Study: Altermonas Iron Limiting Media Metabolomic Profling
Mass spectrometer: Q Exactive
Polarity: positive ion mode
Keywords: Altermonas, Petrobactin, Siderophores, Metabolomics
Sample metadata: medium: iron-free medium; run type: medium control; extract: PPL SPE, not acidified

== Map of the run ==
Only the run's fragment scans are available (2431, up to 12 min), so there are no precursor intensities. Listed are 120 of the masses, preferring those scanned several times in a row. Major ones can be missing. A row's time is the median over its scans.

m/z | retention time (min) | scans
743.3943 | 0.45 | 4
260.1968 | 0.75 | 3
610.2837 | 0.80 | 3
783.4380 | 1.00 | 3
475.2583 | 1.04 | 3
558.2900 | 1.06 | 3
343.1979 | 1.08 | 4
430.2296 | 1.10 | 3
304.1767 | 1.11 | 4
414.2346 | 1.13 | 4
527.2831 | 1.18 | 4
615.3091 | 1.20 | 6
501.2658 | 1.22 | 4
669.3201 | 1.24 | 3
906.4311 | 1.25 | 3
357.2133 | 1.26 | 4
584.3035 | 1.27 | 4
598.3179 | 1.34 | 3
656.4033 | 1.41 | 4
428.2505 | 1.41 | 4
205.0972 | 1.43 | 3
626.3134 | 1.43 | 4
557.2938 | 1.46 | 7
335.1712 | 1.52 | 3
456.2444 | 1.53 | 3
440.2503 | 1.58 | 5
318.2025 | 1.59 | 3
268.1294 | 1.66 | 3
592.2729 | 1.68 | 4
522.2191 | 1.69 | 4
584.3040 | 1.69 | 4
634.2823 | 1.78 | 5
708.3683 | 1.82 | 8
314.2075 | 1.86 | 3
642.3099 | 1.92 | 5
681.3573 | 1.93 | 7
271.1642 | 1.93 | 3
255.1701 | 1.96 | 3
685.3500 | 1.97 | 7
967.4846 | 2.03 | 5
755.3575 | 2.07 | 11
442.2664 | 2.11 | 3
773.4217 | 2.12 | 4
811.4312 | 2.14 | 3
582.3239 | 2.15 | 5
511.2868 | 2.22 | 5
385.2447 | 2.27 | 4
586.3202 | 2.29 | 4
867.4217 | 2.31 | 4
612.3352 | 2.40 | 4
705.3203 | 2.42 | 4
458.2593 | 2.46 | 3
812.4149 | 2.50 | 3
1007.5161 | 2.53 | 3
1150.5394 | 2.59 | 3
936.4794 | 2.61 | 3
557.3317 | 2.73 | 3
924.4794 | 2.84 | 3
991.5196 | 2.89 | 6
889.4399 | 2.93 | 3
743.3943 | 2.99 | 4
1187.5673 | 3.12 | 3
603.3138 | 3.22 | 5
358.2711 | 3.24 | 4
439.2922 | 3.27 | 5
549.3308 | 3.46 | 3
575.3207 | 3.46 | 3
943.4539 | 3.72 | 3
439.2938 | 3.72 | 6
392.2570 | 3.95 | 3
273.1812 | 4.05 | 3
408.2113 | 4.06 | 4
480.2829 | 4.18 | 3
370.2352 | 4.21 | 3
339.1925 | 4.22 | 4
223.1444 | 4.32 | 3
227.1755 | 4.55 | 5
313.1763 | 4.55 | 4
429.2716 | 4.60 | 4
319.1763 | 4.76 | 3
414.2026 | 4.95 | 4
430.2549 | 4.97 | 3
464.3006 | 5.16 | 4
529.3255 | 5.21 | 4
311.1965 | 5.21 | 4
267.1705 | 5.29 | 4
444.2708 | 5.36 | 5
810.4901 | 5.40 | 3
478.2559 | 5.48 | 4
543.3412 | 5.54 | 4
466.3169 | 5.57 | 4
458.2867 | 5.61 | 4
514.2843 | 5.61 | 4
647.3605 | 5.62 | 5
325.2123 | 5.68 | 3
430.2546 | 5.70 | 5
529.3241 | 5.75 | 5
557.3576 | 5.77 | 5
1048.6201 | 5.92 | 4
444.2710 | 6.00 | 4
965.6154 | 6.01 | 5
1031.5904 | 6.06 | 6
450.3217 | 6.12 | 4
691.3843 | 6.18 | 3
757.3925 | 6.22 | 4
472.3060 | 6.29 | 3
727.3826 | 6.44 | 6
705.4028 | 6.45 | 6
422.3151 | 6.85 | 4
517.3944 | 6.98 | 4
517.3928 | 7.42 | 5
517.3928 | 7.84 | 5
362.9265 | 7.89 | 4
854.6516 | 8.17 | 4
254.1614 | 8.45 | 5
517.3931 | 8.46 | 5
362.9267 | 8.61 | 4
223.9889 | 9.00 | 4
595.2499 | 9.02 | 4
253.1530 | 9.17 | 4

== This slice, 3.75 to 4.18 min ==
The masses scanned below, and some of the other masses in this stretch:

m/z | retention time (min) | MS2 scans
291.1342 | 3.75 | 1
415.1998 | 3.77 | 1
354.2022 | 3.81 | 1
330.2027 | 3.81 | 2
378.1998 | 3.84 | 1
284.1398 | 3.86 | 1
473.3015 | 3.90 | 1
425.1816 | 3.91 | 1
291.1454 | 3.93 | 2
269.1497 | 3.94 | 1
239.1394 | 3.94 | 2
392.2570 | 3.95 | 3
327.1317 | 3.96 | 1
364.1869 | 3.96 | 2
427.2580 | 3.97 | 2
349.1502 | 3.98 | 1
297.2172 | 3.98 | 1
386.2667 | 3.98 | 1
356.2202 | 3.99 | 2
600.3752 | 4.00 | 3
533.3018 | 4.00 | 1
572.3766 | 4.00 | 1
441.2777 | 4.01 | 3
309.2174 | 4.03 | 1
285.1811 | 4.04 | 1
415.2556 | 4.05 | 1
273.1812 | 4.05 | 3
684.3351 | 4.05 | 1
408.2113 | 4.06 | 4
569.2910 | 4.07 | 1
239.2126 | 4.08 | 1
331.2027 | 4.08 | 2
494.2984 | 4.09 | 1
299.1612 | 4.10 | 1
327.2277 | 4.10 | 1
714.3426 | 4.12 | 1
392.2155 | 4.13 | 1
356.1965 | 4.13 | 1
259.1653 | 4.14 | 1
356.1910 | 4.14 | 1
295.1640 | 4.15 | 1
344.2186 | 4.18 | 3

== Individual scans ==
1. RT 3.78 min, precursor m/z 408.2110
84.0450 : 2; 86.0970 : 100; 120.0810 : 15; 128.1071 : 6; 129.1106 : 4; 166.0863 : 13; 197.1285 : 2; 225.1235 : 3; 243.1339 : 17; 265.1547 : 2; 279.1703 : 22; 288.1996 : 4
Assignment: Likely formula C20H29N3O6 ([M+H]+, ion C20H30N3O6+). Estimated probability 0.98. Likely class: Carboxylic acids and derivatives.
Peaks: 86.0970 C5H12N+ | 120.0810 C8H10N+ | 128.1071 C7H14NO+ | 166.0863 C9H12NO2+ | 243.1339 C11H19N2O4+ | 279.1703 C15H23N2O3+
Candidates for C20H29N3O6 [M+H]+, with the chance of each: CC(C)CC(NC(=O)CCC(N)C(=O)O)C(=O)NC(Cc1ccccc1)C(=O)O (in silico): 0.20 | CCC(C)C(NC(=O)CCC(N)C(=O)O)C(=O)NC(Cc1ccccc1)C(=O)O: 0.12 | none of these: 0.68

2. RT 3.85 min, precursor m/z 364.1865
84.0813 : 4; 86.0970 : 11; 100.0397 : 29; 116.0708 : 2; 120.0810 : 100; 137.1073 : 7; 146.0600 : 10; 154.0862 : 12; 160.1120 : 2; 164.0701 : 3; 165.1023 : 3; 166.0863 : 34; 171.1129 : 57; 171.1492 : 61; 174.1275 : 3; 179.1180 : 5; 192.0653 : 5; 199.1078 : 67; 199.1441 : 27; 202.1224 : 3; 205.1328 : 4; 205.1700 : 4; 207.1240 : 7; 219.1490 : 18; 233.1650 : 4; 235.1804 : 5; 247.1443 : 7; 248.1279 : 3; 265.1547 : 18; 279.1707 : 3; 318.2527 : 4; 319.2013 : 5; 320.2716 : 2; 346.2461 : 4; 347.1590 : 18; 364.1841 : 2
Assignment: Likely formula C18H25N3O5 ([M+H]+, ion C18H26N3O5+). Estimated probability 0.99.
Peaks: 86.0970 C5H12N+ | 100.0397 C4H6NO2+ | 120.0810 C8H10N+ | 137.1073 C8H13N2+ | 146.0600 C9H8NO+ | 154.0862 C8H12NO2+ | 166.0863 C9H12NO2+ | 171.1129 C8H15N2O2+ | 171.1492 C9H19N2O+ | 179.1180 C10H15N2O+ | 192.0653 C10H10NO3+ | 199.1078 C9H15N2O3+ | 199.1441 C10H19N2O2+ | 205.1328 C12H17N2O+ | 219.1490 C13H19N2O+ | 235.1804 C14H23N2O+ | 247.1443 C14H19N2O2+ | 265.1547 C14H21N2O3+ loss of C4H5NO2 | 347.1590 C18H23N2O5+ loss of NH3 | 364.1841 C18H26N3O5+ (precursor)

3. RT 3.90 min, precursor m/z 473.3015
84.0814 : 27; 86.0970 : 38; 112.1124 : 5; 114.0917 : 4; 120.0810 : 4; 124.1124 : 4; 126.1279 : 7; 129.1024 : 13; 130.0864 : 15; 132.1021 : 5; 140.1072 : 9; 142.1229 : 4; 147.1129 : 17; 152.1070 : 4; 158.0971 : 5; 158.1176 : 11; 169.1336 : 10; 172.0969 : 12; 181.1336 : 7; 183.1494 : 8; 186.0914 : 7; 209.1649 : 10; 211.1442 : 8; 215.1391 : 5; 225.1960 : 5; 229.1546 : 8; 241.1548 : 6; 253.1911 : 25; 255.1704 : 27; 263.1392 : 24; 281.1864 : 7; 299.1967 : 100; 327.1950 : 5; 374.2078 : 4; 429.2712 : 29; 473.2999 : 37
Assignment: Ranked ion formulas (unconfirmed): C27H41N2O5+, score 0.55. If C27H41N2O5+: assigned product ions: 327.1950 C21H27O3+, 299.1967 C15H27N2O4+, 281.1864 C15H25N2O3+, 263.1392 C14H19N2O3+, 255.1704 C13H23N2O3+, 253.1911 C14H25N2O2+, 241.1548 C12H21N2O3+, 229.1546 C11H21N2O3+, 225.1960 C13H25N2O+, 215.1391 C10H19N2O3+, 211.1442 C11H19N2O2+, 209.1649 C12H21N2O+, 186.0914 C12H12NO+, 183.1494 C10H19N2O+, 181.1336 C10H17N2O+, 172.0969 C8H14NO3+, 169.1336 C9H17N2O+, 158.1176 C8H16NO2+, 158.0971 C11H12N+, 147.1129 C6H15N2O2+, 140.1072 C8H14NO+, 132.1021 C6H14NO2+, 130.0864 C6H12NO2+, 129.1024 C6H13N2O+, 126.1279 C8H16N+, 120.0810 C8H10N+, 114.0917 C6H12NO+, 112.1124 C7H14N+, 86.0970 C5H12N+, 84.0814 C5H10N+.

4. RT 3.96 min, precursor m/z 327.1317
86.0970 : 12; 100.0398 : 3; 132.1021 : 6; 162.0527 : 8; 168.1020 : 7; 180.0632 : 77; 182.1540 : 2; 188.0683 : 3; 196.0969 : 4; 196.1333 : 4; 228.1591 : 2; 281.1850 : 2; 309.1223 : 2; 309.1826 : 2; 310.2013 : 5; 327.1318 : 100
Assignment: Likely formula C16H20N2O4 ([M+Na]+, ion C16H20N2NaO4+). Estimated probability 0.91.
Peaks: 86.0970 C5H12N+ | 100.0398 C4H6NO2+ | 132.1021 C6H14NO2+ | 162.0527 C7H9NNaO2+ | 168.1020 C9H14NO2+ | 180.0632 C7H11NNaO3+ | 196.0969 C10H14NO3+ | 196.1333 C11H18NO2+ | 327.1318 C16H20N2NaO4+ (precursor)

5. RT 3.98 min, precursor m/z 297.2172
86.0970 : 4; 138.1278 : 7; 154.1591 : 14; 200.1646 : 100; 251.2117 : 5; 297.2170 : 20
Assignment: Likely formula C16H28N2O3 ([M+H]+, ion C16H29N2O3+). Estimated probability 0.90. Likely class: Carboxylic acids and derivatives.
Peaks: 86.0970 C5H12N+ | 138.1278 C9H16N+ | 154.1591 C10H20N+ | 200.1646 C11H22NO2+ loss of C5H7NO | 251.2117 C15H27N2O+ loss of CH2O2 | 297.2170 C16H29N2O3+ (precursor)

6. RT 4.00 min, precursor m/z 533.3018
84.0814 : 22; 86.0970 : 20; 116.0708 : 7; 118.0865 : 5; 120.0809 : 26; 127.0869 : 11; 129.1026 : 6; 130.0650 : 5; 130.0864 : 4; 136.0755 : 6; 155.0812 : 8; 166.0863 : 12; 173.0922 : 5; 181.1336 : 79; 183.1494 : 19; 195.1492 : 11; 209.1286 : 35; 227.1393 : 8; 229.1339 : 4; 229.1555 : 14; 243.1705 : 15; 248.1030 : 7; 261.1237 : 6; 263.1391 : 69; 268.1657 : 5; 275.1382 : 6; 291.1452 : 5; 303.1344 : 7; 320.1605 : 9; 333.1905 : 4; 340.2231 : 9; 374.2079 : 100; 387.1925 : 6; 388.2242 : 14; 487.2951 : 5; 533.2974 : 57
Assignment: Ranked ion formulas (unconfirmed): C32H41N2O5+, score 0.81. If right, neutral C32H40N2O5, [M+H]+. If C32H41N2O5+: fragments: 487.2951 C31H39N2O3+, 387.1925 C21H27N2O5+, 303.1344 C16H19N2O4+, 275.1382 C15H19N2O3+, 263.1391 C14H19N2O3+, 261.1237 C14H17N2O3+, 243.1705 C12H23N2O3+, 229.1555 C11H21N2O3+, 227.1393 C11H19N2O3+, 209.1286 C11H17N2O2+, 195.1492 C11H19N2O+, 183.1494 C10H19N2O+, 181.1336 C10H17N2O+, 173.0922 C7H13N2O3+, 166.0863 C9H12NO2+, 155.0812 C7H11N2O2+, 136.0755 C8H10NO+, 130.0650 C9H8N+, 129.1026 C6H13N2O+, 127.0869 C6H11N2O+, 120.0809 C8H10N+, 118.0865 C5H12NO2+, 116.0708 C5H10NO2+, 86.0970 C5H12N+, 84.0814 C5H10N+.

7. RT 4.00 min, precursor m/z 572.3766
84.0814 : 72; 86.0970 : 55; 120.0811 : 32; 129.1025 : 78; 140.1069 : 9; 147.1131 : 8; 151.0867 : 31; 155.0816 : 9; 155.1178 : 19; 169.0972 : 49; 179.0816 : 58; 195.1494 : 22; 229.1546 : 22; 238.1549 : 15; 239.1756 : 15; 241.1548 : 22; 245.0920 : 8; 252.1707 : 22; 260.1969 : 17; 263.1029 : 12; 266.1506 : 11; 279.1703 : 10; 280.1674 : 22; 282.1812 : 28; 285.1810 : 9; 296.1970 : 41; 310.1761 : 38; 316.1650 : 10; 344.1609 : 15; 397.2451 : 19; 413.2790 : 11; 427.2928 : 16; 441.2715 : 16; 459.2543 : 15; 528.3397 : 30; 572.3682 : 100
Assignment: By mass alone: 169.0972 C8H13N2O2+, 155.0816 C7H11N2O2+, 151.0867 C8H11N2O+, 147.1131 C6H15N2O2+, 140.1069 C8H14NO+, 129.1025 C6H13N2O+, 120.0811 C8H10N+, 86.0970 C5H12N+, 84.0814 C5H10N+. Commonly read as 120.0811 (phenylalanine immonium), 86.0970 (leucine or isoleucine immonium), 84.0814 (lysine or pipecolate immonium), though other structures fit.

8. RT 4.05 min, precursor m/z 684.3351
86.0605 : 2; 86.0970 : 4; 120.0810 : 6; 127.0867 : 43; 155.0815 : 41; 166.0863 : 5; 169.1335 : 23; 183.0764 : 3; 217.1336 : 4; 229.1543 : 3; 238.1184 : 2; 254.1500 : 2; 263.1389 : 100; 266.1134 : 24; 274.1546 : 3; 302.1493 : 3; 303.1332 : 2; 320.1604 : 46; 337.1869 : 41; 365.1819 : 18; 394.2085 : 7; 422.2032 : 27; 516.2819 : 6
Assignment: Likely formula C33H45N7O9 ([M+H]+, ion C33H46N7O9+). Estimated probability 0.98. Likely class: Carboxylic acids and derivatives.
Peaks: 120.0810 C8H10N+ | 127.0867 C6H11N2O+ | 155.0815 C7H11N2O2+ | 166.0863 C9H12NO2+ | 169.1335 C9H17N2O+ | 217.1336 C13H17N2O+ | 263.1389 C14H19N2O3+ | 266.1134 C12H16N3O4+ | 320.1604 C16H22N3O4+ | 422.2032 C19H28N5O6+ | 516.2819 C26H38N5O6+

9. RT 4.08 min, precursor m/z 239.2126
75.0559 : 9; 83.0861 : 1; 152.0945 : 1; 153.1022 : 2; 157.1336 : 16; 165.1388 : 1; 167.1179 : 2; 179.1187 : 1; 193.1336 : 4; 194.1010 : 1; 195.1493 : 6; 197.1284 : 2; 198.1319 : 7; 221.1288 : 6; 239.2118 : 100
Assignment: By mass alone: 167.1179 C9H15N2O+, 157.1336 C8H17N2O+, 153.1022 C8H13N2O+, 83.0861 C6H11+, 75.0559 C2H7N2O+.

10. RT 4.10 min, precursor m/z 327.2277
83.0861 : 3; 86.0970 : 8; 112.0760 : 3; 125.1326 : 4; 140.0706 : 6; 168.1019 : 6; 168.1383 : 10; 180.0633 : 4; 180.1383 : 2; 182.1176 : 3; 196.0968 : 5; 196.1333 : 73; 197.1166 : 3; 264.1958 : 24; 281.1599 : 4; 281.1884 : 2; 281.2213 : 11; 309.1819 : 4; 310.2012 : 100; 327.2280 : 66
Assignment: Likely formula C17H30N2O4 ([M+H]+, ion C17H31N2O4+). Estimated probability 0.85. Likely class: Carboxylic acids and derivatives.
Peaks: 86.0970 C5H12N+ | 125.1326 C9H17+ | 140.0706 C7H10NO2+ | 168.1019 C9H14NO2+ | 168.1383 C10H18NO+ | 196.0968 C10H14NO3+ | 196.1333 C11H18NO2+ | 264.1958 C16H26NO2+ loss of CH5NO2 | 281.2213 C16H29N2O2+ loss of CH2O2 | 310.2012 C17H28NO4+ loss of NH3 | 327.2280 C17H31N2O4+ (precursor)

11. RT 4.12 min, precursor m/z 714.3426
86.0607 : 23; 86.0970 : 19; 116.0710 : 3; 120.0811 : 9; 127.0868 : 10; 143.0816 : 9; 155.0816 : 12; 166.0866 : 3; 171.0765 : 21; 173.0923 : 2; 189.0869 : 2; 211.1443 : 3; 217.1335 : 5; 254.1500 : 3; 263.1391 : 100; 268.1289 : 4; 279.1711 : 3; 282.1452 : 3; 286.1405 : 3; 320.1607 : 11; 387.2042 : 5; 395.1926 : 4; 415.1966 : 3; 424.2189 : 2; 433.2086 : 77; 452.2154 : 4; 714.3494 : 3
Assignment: Likely formula C34H47N7O10 ([M+H]+, ion C34H48N7O10+). Estimated probability 0.97. Likely class: Polypeptides.
Peaks: 86.0607 C4H8NO+ | 86.0970 C5H12N+ | 120.0811 C8H10N+ | 127.0868 C6H11N2O+ | 143.0816 C6H11N2O2+ | 155.0816 C7H11N2O2+ | 171.0765 C7H11N2O3+ | 217.1335 C13H17N2O+ | 263.1391 C14H19N2O3+ | 452.2154 C20H30N5O7+ | 714.3494 C34H48N7O10+ (precursor)

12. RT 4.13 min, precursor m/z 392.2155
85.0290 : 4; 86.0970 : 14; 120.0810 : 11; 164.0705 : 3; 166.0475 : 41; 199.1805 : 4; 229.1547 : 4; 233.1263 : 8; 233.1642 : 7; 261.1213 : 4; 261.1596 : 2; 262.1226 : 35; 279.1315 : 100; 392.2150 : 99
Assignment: Best ion formula, uncertain: C18H31N3NaO5+. Estimated probability 0.69.
Peaks: 85.0290 C4H5O2+ | 86.0970 C5H12N+ | 120.0810 C8H10N+ | 166.0475 C6H9NNaO3+ | 199.1805 C11H23N2O+ | 233.1263 C11H18N2NaO2+ | 233.1642 C14H21N2O+ | 279.1315 C12H20N2NaO4+ | 392.2150 C18H31N3NaO5+ (precursor)

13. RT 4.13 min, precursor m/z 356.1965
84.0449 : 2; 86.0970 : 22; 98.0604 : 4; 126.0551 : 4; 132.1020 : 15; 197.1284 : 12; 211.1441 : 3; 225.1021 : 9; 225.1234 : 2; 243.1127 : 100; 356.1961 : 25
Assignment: Formula only (level 4): C20H25N3O3, [M+H]+.
Peaks: 86.0970 C5H12N+ | 98.0604 C5H8NO+ | 126.0551 C6H8NO2+ | 132.1020 C6H14NO2+ | 197.1284 C10H17N2O2+ | 225.1021 C14H13N2O+ | 243.1127 C14H15N2O2+ | 356.1961 C20H26N3O3+ (precursor)

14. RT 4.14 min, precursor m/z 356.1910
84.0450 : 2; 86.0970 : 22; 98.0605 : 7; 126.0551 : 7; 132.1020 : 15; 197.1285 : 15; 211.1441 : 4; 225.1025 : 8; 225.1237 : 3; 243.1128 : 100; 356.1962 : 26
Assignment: By mass alone: 132.1020 C6H14NO2+, 126.0551 C6H8NO2+, 98.0605 C5H8NO+, 86.0970 C5H12N+. Commonly read as 86.0970 (leucine or isoleucine immonium), though other structures fit.

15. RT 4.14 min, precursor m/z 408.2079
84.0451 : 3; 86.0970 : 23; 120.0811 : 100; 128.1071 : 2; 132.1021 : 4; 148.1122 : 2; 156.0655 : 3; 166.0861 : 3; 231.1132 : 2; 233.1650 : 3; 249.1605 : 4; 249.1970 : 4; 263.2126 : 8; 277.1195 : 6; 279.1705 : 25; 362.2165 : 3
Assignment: By mass alone: 120.0811 C8H10N+, 86.0970 C5H12N+. Commonly read as 120.0811 (phenylalanine immonium), 86.0970 (leucine or isoleucine immonium), though other structures fit.

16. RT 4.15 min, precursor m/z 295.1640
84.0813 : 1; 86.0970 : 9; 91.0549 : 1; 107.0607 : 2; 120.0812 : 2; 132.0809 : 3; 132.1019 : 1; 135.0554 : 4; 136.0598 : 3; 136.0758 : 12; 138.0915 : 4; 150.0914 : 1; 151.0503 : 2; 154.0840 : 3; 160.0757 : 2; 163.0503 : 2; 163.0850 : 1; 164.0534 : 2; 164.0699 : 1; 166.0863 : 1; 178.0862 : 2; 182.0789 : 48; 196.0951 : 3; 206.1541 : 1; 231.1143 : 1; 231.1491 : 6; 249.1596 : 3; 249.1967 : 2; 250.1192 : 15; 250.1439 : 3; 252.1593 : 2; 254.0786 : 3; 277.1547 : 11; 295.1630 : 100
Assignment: Likely formula C13H24N2O4 ([M+Na]+, ion C13H24N2NaO4+). Estimated probability 0.86. Likely class: Carboxylic acids and derivatives.
Peaks: 86.0970 C5H12N+ | 107.0607 C6H7N2+ | 120.0812 C8H10N+ | 132.0809 C9H10N+ | 135.0554 C7H7N2O+ | 136.0598 C4H10NO4+ | 136.0758 C8H10NO+ | 138.0915 C8H12NO+ | 151.0503 C7H7N2O2+ | 154.0840 C6H13NNaO2+ | 178.0862 C10H12NO2+ | 182.0789 C7H13NNaO3+ | 196.0951 C8H15NNaO3+ loss of C5H9NO | 295.1630 C13H24N2NaO4+ (precursor)

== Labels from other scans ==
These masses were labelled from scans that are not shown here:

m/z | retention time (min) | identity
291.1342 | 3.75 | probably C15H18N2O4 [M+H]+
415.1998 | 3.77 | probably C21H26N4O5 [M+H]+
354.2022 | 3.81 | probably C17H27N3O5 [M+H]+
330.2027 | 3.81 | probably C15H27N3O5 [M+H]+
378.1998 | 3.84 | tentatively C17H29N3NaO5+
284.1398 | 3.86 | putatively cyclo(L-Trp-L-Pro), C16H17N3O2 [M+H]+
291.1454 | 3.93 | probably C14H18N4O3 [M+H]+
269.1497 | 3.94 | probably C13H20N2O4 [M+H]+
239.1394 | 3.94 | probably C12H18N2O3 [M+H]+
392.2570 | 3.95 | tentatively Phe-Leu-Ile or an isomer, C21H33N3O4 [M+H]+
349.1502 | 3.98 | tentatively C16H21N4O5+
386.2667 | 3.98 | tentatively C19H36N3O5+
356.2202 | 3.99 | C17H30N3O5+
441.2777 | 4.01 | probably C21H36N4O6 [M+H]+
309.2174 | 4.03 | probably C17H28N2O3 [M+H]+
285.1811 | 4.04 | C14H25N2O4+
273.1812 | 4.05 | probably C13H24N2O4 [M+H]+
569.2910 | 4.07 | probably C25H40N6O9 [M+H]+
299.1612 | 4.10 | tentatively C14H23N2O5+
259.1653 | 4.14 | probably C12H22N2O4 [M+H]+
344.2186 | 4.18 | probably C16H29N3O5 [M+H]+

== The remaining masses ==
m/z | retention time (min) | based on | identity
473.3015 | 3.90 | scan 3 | unassigned
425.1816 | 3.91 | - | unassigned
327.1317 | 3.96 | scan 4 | probably C16H20N2O4 [M+Na]+
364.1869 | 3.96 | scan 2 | probably C18H25N3O5 [M+H]+
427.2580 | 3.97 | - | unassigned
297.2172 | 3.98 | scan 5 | probably C16H28N2O3 [M+H]+
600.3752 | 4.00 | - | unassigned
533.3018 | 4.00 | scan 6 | unassigned
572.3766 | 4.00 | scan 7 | unassigned
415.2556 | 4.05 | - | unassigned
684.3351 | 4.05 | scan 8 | probably C33H45N7O9 [M+H]+
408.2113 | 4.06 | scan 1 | probably C20H29N3O6 [M+H]+
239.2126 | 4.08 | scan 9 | unassigned
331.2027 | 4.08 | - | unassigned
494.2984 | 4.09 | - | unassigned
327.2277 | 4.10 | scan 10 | probably C17H30N2O4 [M+H]+
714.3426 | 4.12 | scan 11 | probably C34H47N7O10 [M+H]+
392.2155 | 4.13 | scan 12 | tentatively C18H31N3NaO5+
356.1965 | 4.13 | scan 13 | probably C20H25N3O3 [M+H]+
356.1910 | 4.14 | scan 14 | unassigned
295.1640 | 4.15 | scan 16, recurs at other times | probably C13H24N2O4 [M+Na]+ (perhaps background, or a peak's tail)